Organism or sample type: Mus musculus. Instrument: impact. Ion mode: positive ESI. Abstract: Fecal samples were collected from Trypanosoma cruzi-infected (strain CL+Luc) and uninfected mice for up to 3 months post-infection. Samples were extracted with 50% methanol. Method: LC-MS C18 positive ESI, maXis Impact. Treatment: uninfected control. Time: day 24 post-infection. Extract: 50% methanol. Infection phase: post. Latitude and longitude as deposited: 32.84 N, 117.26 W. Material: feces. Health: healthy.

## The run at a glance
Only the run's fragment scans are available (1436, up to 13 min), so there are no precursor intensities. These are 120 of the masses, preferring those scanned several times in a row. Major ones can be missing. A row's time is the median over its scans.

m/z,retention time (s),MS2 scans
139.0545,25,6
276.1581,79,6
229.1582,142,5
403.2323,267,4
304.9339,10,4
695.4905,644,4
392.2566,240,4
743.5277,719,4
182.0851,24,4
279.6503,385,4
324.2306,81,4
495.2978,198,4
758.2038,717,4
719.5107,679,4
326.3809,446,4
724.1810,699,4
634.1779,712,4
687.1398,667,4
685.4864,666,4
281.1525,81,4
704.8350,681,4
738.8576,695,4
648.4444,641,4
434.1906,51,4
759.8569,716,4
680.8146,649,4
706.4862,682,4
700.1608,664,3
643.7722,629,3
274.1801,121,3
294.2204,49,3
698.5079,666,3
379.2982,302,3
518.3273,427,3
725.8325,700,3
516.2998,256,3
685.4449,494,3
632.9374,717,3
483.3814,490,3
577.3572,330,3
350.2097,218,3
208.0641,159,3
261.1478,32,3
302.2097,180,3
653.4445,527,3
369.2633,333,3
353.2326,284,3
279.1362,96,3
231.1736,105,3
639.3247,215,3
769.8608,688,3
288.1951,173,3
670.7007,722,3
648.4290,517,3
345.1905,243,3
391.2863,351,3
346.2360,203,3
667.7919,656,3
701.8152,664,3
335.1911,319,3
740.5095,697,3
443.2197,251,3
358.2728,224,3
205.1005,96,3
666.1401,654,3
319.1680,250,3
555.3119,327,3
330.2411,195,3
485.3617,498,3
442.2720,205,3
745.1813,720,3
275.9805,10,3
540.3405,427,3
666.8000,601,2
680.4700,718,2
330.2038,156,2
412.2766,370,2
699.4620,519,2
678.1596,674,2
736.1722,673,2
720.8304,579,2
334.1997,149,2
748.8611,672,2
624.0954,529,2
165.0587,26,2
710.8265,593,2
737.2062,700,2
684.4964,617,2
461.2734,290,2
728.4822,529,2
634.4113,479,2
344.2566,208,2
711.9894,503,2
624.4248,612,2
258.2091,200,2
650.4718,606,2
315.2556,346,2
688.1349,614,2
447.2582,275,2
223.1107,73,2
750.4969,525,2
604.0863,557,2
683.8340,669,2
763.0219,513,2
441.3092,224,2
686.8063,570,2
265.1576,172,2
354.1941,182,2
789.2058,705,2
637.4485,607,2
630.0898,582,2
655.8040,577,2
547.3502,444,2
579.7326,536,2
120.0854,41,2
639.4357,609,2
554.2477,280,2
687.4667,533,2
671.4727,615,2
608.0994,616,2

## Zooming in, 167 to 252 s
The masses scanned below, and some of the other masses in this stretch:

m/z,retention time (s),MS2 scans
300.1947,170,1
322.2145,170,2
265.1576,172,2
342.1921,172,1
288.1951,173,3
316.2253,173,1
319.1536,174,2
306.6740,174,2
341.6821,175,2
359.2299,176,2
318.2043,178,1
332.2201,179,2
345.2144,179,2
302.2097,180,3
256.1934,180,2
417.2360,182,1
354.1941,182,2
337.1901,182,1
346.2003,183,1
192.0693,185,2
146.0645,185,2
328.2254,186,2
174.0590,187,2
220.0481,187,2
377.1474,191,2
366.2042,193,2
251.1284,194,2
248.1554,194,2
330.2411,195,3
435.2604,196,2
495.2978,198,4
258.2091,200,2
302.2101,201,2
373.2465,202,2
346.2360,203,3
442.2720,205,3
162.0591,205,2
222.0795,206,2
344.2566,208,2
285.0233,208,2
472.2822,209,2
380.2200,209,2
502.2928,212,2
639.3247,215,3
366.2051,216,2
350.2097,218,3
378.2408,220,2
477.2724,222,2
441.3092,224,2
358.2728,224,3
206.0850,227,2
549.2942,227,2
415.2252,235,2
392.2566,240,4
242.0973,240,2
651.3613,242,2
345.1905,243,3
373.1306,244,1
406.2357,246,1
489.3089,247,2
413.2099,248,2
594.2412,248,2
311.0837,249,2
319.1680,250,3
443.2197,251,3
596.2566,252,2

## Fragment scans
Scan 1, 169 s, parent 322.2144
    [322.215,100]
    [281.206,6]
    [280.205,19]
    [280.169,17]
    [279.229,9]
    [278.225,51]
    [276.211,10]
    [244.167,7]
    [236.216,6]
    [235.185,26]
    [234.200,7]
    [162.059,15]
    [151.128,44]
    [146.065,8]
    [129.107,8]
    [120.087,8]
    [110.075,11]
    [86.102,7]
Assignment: Neutral losses: C2H2O to 280.205, C3H6 to 280.169, CO2 to 278.225, C6H6 to 244.167. Formula: undetermined. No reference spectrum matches.

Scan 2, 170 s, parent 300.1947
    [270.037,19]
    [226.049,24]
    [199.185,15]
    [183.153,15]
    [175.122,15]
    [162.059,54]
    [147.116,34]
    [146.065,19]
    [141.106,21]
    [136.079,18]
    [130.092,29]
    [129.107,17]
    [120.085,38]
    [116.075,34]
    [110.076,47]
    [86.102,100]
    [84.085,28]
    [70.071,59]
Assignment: Formula: undetermined. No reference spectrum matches.

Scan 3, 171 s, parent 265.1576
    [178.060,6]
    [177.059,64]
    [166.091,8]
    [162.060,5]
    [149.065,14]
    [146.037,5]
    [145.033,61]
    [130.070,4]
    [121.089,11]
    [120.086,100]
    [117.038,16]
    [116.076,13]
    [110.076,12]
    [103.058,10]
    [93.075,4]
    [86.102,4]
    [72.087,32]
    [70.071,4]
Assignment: Ion C14H21N2O3+, likely [M+H]+ of C14H20N2O3; structure open. Much of the strong signal is not assigned to this ion.

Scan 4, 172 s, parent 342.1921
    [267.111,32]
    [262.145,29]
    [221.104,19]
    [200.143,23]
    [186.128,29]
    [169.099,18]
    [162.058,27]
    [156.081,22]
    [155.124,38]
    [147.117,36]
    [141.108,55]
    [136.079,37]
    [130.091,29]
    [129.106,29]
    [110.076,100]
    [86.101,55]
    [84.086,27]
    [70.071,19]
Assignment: Formula: undetermined. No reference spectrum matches.

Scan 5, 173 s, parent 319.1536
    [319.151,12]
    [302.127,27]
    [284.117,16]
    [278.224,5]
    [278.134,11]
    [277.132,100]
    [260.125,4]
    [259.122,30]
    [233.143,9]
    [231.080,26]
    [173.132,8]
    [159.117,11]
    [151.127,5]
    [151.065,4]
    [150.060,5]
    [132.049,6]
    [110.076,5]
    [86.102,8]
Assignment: Best ion formula, uncertain: C14H19N6O3+. This scan alone may not settle the call. (p = 0.70).
Fragment ions:
  m/z 277.132 C13H17N4O3+ loss of CH2N2
  m/z 284.117 C14H14N5O2+ loss of H2O + NH3
  m/z 302.127 C14H16N5O3+ loss of NH3
  m/z 319.151 C14H19N6O3+ (precursor)

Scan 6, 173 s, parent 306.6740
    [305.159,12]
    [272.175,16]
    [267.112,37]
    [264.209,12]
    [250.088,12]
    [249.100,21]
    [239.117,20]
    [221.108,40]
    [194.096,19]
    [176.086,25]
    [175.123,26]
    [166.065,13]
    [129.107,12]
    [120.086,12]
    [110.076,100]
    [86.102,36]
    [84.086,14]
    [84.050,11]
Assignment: Formula: undetermined. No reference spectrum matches.

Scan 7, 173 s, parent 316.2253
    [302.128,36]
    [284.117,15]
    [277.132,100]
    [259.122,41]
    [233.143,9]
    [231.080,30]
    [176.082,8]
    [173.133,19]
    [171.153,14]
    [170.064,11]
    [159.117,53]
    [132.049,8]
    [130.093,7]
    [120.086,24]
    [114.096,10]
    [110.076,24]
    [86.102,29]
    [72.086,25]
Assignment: Best ion formula, uncertain: C15H30N3O4+. This scan alone may not settle the call. Much of the strong signal is not assigned to this ion.

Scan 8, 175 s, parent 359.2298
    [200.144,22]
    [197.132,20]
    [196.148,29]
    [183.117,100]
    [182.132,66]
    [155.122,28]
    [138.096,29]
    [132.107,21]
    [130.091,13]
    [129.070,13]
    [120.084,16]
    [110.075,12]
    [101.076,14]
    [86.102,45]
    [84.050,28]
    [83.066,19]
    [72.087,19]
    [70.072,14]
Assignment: Tentatively Gln-Val-Leu, CC(C)CC(NC(=O)C(NC(=O)C(N)CCC(N)=O)C(C)C)C(=O)O or a related isomer (C16H30N4O5, [M+H]+).

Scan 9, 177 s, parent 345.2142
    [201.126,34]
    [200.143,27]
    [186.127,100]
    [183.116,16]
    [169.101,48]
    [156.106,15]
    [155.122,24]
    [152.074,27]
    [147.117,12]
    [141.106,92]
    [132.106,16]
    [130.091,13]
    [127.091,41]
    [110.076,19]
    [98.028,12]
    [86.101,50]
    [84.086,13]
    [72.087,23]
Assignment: Composition C15H29N4O5+; not identified further. This scan alone may not settle the call. Much of the strong signal is not assigned to this ion.

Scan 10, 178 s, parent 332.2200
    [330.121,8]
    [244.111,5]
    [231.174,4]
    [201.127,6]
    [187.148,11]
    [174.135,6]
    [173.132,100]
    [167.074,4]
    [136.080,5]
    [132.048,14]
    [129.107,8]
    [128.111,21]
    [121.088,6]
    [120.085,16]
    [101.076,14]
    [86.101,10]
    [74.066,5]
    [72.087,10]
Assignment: Best ion formula, uncertain: C15H30N3O5+. This scan alone may not settle the call.

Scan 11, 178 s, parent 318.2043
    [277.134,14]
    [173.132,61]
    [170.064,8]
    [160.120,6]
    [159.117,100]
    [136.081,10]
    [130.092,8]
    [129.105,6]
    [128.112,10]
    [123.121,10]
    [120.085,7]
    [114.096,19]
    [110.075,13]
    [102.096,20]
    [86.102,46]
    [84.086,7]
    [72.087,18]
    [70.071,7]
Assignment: Composition C14H28N3O5+; not identified further. This scan alone may not settle the call.

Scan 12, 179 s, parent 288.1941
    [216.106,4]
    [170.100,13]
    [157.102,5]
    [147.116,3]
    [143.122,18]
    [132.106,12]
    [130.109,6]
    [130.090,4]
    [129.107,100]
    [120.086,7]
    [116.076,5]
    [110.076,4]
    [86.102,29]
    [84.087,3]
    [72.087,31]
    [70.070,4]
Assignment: Ion C13H26N3O4+, likely [M+H]+ of C13H25N3O4; structure open. Much of the strong signal is not assigned to this ion.

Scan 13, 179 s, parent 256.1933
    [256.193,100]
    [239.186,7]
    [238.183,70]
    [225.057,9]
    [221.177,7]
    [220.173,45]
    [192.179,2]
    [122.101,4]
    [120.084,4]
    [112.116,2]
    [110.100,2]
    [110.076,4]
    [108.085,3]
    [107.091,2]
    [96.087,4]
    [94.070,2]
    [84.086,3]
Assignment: Neutral losses: H2O to 238.183, 2 H2O to 220.173. Formula: undetermined. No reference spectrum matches.

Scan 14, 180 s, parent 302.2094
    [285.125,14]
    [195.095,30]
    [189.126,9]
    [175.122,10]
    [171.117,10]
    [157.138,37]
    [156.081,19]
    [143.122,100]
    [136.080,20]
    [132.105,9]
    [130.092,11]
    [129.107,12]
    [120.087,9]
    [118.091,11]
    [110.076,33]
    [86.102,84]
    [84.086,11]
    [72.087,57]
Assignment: Best ion formula, uncertain: C14H28N3O4+. This scan alone may not settle the call. Much of the strong signal is not assigned to this ion.

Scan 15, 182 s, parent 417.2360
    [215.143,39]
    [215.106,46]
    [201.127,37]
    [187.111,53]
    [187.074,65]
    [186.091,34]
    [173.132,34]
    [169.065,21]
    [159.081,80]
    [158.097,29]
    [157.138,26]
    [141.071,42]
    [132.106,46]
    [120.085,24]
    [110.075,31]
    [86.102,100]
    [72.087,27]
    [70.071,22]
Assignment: Formula: undetermined. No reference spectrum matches.

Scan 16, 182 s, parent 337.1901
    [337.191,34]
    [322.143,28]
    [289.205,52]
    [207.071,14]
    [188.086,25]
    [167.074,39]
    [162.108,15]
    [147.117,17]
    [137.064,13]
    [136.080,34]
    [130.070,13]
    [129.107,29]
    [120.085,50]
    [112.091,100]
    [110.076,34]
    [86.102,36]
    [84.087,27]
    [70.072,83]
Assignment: Reads as calcium adduct ion (CaC18H33OS+). (p = 0.52)

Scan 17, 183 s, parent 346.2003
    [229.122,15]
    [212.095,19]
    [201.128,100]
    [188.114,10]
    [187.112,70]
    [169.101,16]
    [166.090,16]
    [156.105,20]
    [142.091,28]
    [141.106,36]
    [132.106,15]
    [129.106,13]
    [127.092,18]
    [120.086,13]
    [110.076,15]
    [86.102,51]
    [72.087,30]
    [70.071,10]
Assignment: Best ion formula, uncertain: C15H28N3O6+. This scan alone may not settle the call. Much of the strong signal is not assigned to this ion.

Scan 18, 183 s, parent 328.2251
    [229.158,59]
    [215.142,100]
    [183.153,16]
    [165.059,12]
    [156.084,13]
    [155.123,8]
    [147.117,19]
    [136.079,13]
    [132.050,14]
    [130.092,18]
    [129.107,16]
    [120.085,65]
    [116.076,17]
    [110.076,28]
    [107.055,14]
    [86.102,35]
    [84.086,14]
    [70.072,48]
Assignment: Best ion formula, uncertain: C16H30N3O4+. This scan alone may not settle the call. Much of the strong signal is not assigned to this ion.

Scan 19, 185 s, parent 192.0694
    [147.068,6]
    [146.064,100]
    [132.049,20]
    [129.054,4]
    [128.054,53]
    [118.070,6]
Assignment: Tentatively N-acetyl-dl-methionine, CSCCC(NC(C)=O)C(=O)O (C7H13NO3S, [M+H]+). (p = 0.52). Likely class: Carboxylic acids and derivatives.
Fragment ions:
  m/z 118.070 C5H12NS+ loss of C2H2O3
  m/z 128.054 C6H10NS+ loss of CH2O2 + H2O
  m/z 132.049 C5H10NOS+ loss of C2H4O2
  m/z 146.064 C6H12NOS+ loss of CH2O2
Ranked candidates for C7H13NO3S [M+H]+:
  N-acetyl-dl-methionine, CSCCC(NC(C)=O)C(=O)O 0.52
  CC(=O)CNC(CCS)C(=O)O 0.05
  none of these 0.43

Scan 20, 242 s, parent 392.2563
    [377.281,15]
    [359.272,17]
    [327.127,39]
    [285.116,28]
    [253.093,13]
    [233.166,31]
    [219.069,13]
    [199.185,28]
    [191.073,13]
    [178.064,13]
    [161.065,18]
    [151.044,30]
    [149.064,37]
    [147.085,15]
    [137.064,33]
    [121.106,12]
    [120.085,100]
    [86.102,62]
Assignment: Composition C21H34N3O4+; not identified further. This scan alone may not settle the call. Much of the strong signal is not assigned to this ion.

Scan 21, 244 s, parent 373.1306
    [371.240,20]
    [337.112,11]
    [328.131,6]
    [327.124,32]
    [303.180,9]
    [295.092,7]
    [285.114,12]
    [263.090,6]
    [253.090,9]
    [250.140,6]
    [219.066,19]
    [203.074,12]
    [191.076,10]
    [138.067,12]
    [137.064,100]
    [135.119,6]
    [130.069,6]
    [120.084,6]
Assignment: Best ion formula, uncertain: C20H21O7+. This scan alone may not settle the call. Much of the strong signal is not assigned to this ion.

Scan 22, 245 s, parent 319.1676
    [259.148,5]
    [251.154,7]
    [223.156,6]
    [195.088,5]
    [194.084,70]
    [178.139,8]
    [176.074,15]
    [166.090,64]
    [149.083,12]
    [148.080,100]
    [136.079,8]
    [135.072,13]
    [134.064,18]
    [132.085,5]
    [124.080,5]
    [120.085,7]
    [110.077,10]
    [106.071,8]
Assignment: Best ion formula, uncertain: C17H23N2O4+. This scan alone may not settle the call. Much of the strong signal is not assigned to this ion.

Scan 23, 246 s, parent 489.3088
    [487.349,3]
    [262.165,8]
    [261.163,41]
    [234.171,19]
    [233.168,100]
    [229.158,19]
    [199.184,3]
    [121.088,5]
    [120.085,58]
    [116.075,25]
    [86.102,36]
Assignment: Ion C26H41N4O5+, likely [M+H]+ of C26H40N4O5; structure open. Much of the strong signal is not assigned to this ion.

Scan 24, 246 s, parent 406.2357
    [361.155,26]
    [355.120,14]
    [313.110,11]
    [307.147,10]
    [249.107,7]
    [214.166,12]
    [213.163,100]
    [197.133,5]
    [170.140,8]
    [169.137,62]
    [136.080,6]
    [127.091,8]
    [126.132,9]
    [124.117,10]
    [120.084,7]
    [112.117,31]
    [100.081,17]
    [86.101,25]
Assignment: Best ion formula, uncertain: C21H32N3O5+. This scan alone may not settle the call. Much of the strong signal is not assigned to this ion.

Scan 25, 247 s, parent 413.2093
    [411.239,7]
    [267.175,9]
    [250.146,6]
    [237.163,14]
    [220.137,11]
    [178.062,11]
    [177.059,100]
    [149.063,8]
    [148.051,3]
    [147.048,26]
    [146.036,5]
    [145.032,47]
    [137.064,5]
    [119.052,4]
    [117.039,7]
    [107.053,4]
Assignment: Best ion formula, uncertain: C23H29N2O5+. This scan alone may not settle the call.

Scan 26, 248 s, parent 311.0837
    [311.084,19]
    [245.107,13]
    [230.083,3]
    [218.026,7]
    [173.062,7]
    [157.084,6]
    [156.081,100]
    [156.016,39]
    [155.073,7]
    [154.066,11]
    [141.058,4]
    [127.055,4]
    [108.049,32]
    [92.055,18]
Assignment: Likely Sulfadimethoxine, COc1cc(NS(=O)(=O)c2ccc(N)cc2)nc(OC)n1 (C12H14N4O4S, [M+H]+). (p = 0.79). Likely class: Benzene and substituted derivatives.
Fragment ions:
  m/z 108.049 C3H10NOS+
  m/z 156.081 C11H10N+ loss of CH5N3O4S
  m/z 311.084 C12H15N4O4S+ (precursor)
Ranked candidates for C12H14N4O4S [M+H]+:
  Sulfadimethoxine, COc1cc(NS(=O)(=O)c2ccc(N)cc2)nc(OC)n1 0.79
  sulphamoprine, COc1cc(OC)nc(NS(=O)(=O)c2ccc(N)cc2)n1 0.09
  Sulfadoxine, COc1ncnc(NS(=O)(=O)c2ccc(N)cc2)c1OC 0.05
  none of these 0.07

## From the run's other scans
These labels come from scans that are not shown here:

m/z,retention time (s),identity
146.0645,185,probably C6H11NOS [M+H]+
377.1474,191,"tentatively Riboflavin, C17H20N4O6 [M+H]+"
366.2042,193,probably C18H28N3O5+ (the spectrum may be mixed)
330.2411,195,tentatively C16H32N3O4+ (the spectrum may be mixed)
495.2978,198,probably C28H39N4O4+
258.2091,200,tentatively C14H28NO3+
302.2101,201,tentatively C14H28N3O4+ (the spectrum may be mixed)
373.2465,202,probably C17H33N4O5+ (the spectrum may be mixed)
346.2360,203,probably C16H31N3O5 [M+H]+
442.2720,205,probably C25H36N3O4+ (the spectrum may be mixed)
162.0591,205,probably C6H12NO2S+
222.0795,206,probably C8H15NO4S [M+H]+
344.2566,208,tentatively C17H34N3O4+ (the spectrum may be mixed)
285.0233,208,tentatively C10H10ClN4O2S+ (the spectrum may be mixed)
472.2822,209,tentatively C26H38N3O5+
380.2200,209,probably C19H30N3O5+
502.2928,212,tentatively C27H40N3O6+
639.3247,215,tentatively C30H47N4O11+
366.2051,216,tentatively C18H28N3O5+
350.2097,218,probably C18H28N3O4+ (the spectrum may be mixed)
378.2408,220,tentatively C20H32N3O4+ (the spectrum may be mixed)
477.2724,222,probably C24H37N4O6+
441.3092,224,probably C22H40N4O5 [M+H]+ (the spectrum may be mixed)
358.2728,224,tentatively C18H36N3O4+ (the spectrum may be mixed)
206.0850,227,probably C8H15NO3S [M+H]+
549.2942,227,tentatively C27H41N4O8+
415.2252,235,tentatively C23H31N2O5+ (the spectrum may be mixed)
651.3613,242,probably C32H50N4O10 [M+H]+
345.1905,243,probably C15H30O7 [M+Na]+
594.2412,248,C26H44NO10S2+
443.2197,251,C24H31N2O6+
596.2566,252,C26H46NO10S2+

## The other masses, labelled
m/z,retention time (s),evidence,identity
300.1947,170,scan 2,no label
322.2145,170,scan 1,no label
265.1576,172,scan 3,probably C14H20N2O3 [M+H]+ (the spectrum may be mixed)
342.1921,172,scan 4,no label
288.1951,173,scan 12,probably C13H25N3O4 [M+H]+ (the spectrum may be mixed)
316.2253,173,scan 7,tentatively C15H30N3O4+ (the spectrum may be mixed)
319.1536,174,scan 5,tentatively C14H19N6O3+
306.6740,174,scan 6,no label
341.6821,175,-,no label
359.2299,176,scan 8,"tentatively Gln-Val-Leu or an isomer, C16H30N4O5 [M+H]+"
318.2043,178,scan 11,probably C14H28N3O5+
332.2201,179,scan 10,tentatively C15H30N3O5+
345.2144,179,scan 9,probably C15H29N4O5+ (the spectrum may be mixed)
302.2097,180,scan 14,tentatively C14H28N3O4+ (the spectrum may be mixed)
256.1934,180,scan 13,no label
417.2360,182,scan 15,no label
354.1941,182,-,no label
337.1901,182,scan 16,probably a calcium adduct ion
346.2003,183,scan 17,tentatively C15H28N3O6+ (the spectrum may be mixed)
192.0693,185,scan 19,"tentatively N-acetyl-dl-methionine, C7H13NO3S [M+H]+"
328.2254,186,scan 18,tentatively C16H30N3O4+ (the spectrum may be mixed)
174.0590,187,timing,probably [M+H-H2O]+ of the molecule that gives 192.0693 (tentatively N-acetyl-dl-methionine)
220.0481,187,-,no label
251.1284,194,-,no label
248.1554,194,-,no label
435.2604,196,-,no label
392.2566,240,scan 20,probably C21H34N3O4+ (the spectrum may be mixed)
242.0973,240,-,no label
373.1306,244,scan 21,tentatively C20H21O7+ (the spectrum may be mixed)
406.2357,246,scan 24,tentatively C21H32N3O5+ (the spectrum may be mixed)
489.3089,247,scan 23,probably C26H40N4O5 [M+H]+ (the spectrum may be mixed)
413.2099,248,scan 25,tentatively C23H29N2O5+
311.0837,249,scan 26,"likely Sulfadimethoxine, C12H14N4O4S [M+H]+, often an added standard"
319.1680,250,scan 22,tentatively C17H23N2O4+ (the spectrum may be mixed)

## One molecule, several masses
- At 185 s, 2 masses probably come from one molecule, tentatively N-acetyl-dl-methionine (C7H13NO3S): 192.0693 [M+H]+ and 174.0590 [M+H-H2O]+.